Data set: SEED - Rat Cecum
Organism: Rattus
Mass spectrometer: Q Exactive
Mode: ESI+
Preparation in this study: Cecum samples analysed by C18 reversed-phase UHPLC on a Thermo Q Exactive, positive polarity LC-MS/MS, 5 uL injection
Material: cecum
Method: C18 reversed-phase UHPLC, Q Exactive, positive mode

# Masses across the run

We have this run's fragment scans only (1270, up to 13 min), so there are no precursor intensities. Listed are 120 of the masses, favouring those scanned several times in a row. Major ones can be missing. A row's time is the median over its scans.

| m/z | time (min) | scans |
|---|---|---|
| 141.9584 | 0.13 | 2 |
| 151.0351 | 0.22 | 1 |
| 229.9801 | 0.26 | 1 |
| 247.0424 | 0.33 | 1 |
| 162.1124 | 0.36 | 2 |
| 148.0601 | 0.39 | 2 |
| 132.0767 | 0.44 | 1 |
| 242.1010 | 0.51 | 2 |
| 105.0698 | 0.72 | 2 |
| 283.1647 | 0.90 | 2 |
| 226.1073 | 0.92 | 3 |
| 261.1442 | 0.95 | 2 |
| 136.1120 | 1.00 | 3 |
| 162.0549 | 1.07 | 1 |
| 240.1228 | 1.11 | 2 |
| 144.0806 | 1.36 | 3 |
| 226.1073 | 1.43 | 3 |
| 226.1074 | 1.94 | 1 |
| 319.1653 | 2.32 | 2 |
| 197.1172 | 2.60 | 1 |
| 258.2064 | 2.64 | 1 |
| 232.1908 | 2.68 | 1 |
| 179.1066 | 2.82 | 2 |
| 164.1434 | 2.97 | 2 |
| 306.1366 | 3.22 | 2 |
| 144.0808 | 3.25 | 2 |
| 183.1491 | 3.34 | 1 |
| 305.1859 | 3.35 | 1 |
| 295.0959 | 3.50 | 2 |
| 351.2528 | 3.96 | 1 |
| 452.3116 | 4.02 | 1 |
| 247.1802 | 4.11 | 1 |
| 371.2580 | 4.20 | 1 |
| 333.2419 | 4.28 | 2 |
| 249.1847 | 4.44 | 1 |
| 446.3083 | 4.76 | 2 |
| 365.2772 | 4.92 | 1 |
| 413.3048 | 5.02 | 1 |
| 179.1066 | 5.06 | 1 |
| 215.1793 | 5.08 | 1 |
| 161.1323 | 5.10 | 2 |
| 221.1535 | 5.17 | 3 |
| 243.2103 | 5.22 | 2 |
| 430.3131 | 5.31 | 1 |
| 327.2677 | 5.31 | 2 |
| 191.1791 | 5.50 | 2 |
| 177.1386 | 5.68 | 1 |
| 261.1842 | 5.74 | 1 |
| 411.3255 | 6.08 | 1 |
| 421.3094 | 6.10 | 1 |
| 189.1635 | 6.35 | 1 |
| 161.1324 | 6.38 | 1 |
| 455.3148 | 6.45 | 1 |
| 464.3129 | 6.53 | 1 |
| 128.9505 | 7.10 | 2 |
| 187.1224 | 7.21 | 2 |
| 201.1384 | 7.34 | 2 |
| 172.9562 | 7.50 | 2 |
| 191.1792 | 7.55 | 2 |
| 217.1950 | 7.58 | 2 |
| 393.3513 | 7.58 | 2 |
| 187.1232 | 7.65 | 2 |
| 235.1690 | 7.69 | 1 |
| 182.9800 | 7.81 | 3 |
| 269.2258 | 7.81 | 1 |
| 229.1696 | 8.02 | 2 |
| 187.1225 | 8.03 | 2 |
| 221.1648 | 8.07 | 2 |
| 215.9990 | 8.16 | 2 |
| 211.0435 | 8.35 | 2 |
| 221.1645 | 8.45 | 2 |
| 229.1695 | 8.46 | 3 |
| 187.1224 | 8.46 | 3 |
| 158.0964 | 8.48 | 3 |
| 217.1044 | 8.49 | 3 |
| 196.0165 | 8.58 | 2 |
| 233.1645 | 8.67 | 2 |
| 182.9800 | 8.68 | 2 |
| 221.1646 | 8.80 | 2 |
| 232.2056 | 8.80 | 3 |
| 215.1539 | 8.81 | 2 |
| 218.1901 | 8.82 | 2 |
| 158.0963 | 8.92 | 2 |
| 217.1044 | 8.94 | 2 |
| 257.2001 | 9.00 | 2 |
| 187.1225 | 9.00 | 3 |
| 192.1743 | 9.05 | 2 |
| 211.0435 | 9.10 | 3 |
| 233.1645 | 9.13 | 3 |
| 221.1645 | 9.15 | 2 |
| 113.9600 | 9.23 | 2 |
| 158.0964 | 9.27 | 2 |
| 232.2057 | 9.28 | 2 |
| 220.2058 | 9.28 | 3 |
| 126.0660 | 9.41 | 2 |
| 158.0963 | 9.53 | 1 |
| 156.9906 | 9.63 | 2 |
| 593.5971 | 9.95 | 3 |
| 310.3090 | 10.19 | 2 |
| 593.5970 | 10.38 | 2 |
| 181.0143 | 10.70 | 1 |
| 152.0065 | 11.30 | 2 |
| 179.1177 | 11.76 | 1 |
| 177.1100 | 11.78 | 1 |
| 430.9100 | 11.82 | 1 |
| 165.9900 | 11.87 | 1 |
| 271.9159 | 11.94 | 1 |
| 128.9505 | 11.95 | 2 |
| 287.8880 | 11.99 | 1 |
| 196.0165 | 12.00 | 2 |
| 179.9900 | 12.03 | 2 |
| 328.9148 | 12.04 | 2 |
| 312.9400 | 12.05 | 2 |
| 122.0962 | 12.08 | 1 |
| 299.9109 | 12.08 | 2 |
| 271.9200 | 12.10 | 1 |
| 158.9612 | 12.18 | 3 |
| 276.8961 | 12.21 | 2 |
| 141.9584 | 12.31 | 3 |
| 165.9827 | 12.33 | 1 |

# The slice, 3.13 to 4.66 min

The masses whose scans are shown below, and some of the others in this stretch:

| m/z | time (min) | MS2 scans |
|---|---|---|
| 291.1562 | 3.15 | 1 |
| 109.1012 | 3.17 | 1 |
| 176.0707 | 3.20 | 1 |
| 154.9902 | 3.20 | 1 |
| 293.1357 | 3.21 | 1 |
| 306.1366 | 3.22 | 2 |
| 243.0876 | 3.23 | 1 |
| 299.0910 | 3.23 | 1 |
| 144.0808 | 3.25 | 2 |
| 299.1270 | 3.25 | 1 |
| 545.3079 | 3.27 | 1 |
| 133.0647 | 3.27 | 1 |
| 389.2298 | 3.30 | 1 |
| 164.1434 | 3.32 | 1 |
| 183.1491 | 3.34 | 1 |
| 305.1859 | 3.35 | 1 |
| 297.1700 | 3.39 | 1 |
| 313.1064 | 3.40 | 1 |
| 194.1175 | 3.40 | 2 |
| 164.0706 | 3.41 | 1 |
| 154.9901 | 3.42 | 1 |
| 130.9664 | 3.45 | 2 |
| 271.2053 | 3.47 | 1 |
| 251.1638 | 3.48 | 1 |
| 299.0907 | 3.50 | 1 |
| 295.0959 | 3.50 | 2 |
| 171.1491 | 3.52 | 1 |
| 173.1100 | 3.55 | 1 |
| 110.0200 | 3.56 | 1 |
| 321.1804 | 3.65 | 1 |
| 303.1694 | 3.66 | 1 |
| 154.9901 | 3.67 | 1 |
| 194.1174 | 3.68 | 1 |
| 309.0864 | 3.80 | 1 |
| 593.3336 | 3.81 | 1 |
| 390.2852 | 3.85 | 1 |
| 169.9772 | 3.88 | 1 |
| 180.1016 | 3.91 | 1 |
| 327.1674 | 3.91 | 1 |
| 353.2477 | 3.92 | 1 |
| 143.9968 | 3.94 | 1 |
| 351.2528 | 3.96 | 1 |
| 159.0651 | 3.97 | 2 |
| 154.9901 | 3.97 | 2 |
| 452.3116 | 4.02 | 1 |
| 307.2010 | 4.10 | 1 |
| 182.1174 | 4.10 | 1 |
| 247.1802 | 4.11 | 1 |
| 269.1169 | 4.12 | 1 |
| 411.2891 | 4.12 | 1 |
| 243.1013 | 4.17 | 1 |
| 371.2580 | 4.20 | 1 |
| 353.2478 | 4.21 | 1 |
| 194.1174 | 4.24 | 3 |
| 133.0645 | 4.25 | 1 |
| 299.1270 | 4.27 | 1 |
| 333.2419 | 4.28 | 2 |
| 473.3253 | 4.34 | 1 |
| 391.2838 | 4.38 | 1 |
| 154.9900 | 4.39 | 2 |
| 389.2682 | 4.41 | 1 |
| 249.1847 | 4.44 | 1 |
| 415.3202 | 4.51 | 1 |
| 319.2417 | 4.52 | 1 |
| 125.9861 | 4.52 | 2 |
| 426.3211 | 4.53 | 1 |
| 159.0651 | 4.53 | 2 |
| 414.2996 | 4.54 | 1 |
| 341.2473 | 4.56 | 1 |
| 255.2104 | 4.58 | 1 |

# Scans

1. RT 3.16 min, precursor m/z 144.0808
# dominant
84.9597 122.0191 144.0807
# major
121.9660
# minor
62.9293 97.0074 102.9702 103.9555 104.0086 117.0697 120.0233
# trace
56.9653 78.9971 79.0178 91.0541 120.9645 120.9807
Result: The ion is C10H10N+. This ion alone may not settle the call. Much of the strong signal is not assigned to this ion.

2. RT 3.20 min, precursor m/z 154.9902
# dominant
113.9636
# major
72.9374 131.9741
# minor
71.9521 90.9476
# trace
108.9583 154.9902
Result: Reads as inorganic or metal-containing ion.

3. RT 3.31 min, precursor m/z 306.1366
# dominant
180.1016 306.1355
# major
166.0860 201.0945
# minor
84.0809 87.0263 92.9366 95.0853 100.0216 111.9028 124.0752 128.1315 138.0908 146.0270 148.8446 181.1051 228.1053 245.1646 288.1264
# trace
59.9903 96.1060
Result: Precursor loses H2O to 288.1264. Likely formula C13H23NO5S ([M+H]+, ion C13H24NO5S+). Class: Carboxylic acids and derivatives. A better scan would help confirm this.

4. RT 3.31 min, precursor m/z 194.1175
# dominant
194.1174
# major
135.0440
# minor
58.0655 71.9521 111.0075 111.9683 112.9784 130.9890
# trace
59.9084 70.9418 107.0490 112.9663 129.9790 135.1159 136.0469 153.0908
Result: Precursor loses C3H9N to 135.0440. Likely formula C11H16NO2 ([M]+, ion C11H16NO2+).
Structure candidates for C11H16NO2 [M]+, most likely first:
(4-carboxyphenyl)methyl-trimethylazanium, C[N+](C)(C)Cc1ccc(C(=O)O)cc1, p=0.48
(3-carboxyphenyl)methyl-trimethylazanium, C[N+](C)(C)Cc1cccc(C(=O)O)c1, p=0.03
something else, p=0.49

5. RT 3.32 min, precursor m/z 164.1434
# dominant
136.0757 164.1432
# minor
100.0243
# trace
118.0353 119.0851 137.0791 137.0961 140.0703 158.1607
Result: The ion is C11H18N+. Much of the strong signal is not assigned to this ion.

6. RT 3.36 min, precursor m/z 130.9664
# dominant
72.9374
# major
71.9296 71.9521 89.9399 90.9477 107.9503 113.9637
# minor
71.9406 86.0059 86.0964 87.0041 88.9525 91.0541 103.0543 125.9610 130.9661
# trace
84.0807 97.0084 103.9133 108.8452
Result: Reads as inorganic or metal-containing ion.

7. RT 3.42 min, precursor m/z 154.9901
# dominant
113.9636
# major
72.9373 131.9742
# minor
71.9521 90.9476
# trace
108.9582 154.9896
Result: Reads as inorganic or metal-containing ion.

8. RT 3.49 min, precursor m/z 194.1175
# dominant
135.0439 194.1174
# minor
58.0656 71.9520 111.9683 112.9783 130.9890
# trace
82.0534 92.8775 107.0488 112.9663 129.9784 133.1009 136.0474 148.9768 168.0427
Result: Precursor loses C3H9N to 135.0439. Fragment formulas: 135.0439 C8H7O2+, 58.0656 C3H8N+. Likely formula C11H16NO2 ([M]+, ion C11H16NO2+).
Structure candidates for C11H16NO2 [M]+, most likely first:
(4-carboxyphenyl)methyl-trimethylazanium, C[N+](C)(C)Cc1ccc(C(=O)O)cc1, p=0.48
(3-carboxyphenyl)methyl-trimethylazanium, C[N+](C)(C)Cc1cccc(C(=O)O)c1, p=0.03
something else, p=0.49

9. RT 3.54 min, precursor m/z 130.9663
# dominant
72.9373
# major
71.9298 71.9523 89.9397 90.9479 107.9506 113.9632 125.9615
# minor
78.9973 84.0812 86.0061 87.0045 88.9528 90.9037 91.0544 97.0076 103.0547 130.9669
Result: Reads as inorganic or metal-containing ion.

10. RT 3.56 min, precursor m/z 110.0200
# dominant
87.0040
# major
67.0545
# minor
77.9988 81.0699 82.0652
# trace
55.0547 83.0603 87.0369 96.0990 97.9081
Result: Reads as inorganic or metal-containing ion. A better scan would help confirm this.

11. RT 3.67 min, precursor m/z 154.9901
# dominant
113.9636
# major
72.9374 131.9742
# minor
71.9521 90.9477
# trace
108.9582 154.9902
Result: Reads as inorganic or metal-containing ion.

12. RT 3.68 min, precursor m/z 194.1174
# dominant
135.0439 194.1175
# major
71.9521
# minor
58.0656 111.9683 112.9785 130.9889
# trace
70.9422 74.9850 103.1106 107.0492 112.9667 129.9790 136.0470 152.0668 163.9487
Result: Precursor loses C3H9N to 135.0439. Peaks explained: 135.0439 C8H7O2+, 58.0656 C3H8N+. Likely formula C11H16NO2 ([M]+, ion C11H16NO2+).
Structure candidates for C11H16NO2 [M]+, most likely first:
(4-carboxyphenyl)methyl-trimethylazanium, C[N+](C)(C)Cc1ccc(C(=O)O)cc1, p=0.48
(3-carboxyphenyl)methyl-trimethylazanium, C[N+](C)(C)Cc1cccc(C(=O)O)c1, p=0.03
something else, p=0.49

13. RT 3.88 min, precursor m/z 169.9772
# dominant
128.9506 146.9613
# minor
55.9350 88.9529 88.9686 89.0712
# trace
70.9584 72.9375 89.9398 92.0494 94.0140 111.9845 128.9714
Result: Reads as inorganic or metal-containing ion.

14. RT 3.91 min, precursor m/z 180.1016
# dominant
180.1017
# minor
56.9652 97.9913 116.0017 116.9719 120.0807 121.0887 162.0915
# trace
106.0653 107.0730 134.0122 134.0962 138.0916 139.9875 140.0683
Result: Precursor loses H2O to 162.0915, C2H4O2 to 120.0807. The ion is C10H14NO2+.

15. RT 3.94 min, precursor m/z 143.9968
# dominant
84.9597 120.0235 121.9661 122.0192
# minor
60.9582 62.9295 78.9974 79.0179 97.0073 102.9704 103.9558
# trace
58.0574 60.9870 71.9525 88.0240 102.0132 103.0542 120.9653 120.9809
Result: Reads as inorganic or metal-containing ion. A better scan would help confirm this.

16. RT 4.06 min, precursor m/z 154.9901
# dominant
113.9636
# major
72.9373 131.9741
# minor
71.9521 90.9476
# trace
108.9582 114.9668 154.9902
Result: Reads as inorganic or metal-containing ion.

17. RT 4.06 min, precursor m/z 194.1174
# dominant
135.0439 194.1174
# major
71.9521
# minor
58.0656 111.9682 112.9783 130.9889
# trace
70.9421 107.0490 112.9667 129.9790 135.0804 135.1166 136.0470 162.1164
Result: Precursor loses C3H9N to 135.0439. Assigned ions: 135.0439 C8H7O2+, 58.0656 C3H8N+. Likely formula C11H16NO2 ([M]+, ion C11H16NO2+).
Structure candidates for C11H16NO2 [M]+, most likely first:
(4-carboxyphenyl)methyl-trimethylazanium, C[N+](C)(C)Cc1ccc(C(=O)O)cc1, p=0.48
(3-carboxyphenyl)methyl-trimethylazanium, C[N+](C)(C)Cc1cccc(C(=O)O)c1, p=0.03
something else, p=0.49

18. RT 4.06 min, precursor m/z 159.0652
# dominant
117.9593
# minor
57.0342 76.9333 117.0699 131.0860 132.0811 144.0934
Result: Ion formula probably C7H11O4+. A better scan would help confirm this.

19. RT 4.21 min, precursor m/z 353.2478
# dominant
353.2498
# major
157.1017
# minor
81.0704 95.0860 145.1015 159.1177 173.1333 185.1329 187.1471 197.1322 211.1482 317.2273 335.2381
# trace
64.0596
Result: Precursor loses H2O to 335.2381, 2 H2O to 317.2273. By mass alone: 145.1015 C11H13+, 95.0860 C7H11+, 81.0704 C6H9+. No confident formula. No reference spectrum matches.

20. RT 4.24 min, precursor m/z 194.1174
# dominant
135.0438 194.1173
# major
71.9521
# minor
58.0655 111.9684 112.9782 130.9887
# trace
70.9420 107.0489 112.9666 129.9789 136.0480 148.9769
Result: Precursor loses C3H9N to 135.0438. Assigned ions: 135.0438 C8H7O2+, 58.0655 C3H8N+. Likely formula C11H16NO2 ([M]+, ion C11H16NO2+).
Structure candidates for C11H16NO2 [M]+, most likely first:
(4-carboxyphenyl)methyl-trimethylazanium, C[N+](C)(C)Cc1ccc(C(=O)O)cc1, p=0.48
(3-carboxyphenyl)methyl-trimethylazanium, C[N+](C)(C)Cc1cccc(C(=O)O)c1, p=0.03
something else, p=0.49

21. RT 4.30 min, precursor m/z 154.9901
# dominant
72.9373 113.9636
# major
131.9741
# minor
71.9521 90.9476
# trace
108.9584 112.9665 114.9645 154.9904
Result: Reads as inorganic or metal-containing ion.

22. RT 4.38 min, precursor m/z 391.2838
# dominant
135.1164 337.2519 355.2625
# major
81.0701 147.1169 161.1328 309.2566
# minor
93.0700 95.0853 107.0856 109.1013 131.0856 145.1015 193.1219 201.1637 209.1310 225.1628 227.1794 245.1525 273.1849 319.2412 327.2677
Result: Precursor loses 2 H2O to 355.2625, 3 H2O to 337.2519, CH2O2 + H2O to 327.2677. The ion is C24H39O4+. Class: Steroids and steroid derivatives. A better scan would help confirm this.
Structure candidates, most likely first:
3a,7k-chenodeoxy-cholic-acid, CC(CCC(=O)O)C1CCC2C3C(=O)CC4CC(O)CCC4(C)C3CCC12C as [M+H]+, p=0.20
3beta,6beta-Dihydroxychol-4-en-24-oic Acid, CC(CCC(=O)O)C1CCC2C3CC(O)C4=CC(O)CCC4(C)C3CCC12C as [M+H]+, p=0.16
Muricholic acid, CC(CCC(=O)O)C1CCC2C3C(O)C(O)C4CC(O)CCC4(C)C3CCC12C as [M+H-H2O]+, p=0.12
3alpha,12beta-Dihydroxy-5beta-chol-9(11)-en-24-oic Acid, CC(CCC(=O)O)C1CCC2C3CCC4CC(O)CCC4(C)C3=CC(O)C12C as [M+H]+, p=0.09
CC(CCC(=O)O)C1CCC2C3C(O)C(=O)C4CCCCC4(C)C3CCC12C as [M+H]+ (in silico), p=0.03
something else, p=0.40

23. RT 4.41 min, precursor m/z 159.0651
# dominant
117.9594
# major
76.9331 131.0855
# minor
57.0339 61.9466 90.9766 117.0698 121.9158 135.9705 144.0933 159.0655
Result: Reads as inorganic or metal-containing ion. A better scan would help confirm this.

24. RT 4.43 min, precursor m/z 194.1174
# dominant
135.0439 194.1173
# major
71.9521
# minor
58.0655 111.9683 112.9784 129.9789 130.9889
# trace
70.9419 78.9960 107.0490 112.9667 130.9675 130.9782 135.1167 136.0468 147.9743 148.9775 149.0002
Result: Precursor loses C3H9N to 135.0439. Likely formula C11H16NO2 ([M]+, ion C11H16NO2+).

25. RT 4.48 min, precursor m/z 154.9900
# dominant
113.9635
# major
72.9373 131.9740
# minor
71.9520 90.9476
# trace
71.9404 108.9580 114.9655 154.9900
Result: Reads as inorganic or metal-containing ion.

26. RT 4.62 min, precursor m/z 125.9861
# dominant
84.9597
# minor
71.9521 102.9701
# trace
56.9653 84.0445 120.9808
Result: Probably not a sample metabolite as such: calcium adduct ion, CaC3H4NO2+.

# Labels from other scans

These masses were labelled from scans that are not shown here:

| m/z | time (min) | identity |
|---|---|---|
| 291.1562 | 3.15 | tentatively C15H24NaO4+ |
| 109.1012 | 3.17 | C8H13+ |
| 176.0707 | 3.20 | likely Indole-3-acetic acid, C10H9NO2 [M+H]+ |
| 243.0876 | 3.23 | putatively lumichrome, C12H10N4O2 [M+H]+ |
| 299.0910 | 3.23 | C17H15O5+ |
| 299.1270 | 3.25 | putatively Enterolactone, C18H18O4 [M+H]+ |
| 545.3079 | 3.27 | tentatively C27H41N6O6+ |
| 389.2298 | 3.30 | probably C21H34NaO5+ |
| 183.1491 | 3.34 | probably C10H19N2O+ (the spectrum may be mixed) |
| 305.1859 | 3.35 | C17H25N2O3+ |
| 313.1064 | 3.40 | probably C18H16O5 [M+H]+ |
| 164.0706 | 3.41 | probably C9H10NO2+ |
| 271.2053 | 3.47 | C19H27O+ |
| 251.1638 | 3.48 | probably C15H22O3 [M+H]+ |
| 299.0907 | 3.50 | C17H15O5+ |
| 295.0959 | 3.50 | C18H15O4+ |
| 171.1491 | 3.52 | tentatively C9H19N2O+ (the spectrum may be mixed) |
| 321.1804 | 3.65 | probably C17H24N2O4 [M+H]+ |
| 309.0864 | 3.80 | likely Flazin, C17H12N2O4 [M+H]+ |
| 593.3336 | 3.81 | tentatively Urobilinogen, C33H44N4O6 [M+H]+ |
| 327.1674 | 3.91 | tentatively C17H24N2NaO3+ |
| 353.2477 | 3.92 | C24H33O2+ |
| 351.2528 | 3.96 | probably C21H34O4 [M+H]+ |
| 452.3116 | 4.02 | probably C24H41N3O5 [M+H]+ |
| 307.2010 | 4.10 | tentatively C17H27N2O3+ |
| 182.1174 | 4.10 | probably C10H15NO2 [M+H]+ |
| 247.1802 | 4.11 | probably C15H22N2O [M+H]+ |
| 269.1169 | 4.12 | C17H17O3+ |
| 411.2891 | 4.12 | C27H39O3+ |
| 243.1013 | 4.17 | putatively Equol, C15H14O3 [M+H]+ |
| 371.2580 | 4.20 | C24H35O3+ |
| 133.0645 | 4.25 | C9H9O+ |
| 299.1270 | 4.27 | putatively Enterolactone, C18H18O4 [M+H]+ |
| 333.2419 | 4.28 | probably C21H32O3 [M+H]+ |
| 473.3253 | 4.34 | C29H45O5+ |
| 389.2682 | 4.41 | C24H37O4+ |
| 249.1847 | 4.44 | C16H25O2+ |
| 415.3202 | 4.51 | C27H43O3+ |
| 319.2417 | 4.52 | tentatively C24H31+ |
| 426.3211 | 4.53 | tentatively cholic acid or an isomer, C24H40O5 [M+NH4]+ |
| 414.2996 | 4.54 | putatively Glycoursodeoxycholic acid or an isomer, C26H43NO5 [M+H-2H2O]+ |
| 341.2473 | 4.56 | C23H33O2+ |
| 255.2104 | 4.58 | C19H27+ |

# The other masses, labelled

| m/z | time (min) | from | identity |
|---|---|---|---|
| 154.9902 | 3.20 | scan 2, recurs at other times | probably an inorganic or metal-containing ion (perhaps background, or a peak's tail) |
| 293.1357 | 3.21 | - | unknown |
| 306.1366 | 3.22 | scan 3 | probably C13H23NO5S [M+H]+ |
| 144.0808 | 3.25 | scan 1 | probably C10H10N+ (the spectrum may be mixed) |
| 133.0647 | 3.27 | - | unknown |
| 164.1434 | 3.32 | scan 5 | probably C11H18N+ (the spectrum may be mixed) |
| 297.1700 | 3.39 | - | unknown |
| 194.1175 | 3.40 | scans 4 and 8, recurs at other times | probably C11H16NO2 [M]+ (perhaps background, or a peak's tail) |
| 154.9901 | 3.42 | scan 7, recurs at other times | probably an inorganic or metal-containing ion (perhaps background, or a peak's tail) |
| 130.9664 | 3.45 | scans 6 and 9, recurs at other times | probably an inorganic or metal-containing ion (perhaps background, or a peak's tail) |
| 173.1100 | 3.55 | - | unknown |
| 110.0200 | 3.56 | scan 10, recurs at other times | probably an inorganic or metal-containing ion (perhaps background, or a peak's tail) |
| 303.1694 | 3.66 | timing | probably [M+H-H2O]+ of the molecule that gives 321.1804 (C17H24N2O4) |
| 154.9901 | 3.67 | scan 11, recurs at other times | probably an inorganic or metal-containing ion (perhaps background, or a peak's tail) |
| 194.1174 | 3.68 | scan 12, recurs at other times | probably C11H16NO2 [M]+ (perhaps background, or a peak's tail) |
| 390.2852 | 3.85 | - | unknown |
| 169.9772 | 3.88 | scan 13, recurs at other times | probably an inorganic or metal-containing ion (perhaps background, or a peak's tail) |
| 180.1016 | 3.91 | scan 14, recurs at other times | probably C10H14NO2+ (perhaps background, or a peak's tail) |
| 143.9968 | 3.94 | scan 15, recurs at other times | probably an inorganic or metal-containing ion (perhaps background, or a peak's tail) |
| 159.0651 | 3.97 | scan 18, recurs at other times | tentatively C7H11O4+ (perhaps background, or a peak's tail) |
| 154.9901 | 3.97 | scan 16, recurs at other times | probably an inorganic or metal-containing ion (perhaps background, or a peak's tail) |
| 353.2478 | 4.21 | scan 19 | unknown |
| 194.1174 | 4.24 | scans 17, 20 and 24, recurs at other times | probably C11H16NO2 [M]+ (perhaps background, or a peak's tail) |
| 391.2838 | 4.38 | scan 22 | probably C24H39O4+ |
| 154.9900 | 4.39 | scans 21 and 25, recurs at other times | probably an inorganic or metal-containing ion (perhaps background, or a peak's tail) |
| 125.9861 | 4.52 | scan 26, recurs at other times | probably a calcium adduct ion (perhaps background, or a peak's tail) |
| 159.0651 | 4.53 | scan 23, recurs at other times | probably an inorganic or metal-containing ion (perhaps background, or a peak's tail) |

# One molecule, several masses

- At 3.65 min, 2 masses probably come from one molecule, C17H24N2O4: 321.1804 [M+H]+ and 303.1694 [M+H-H2O]+.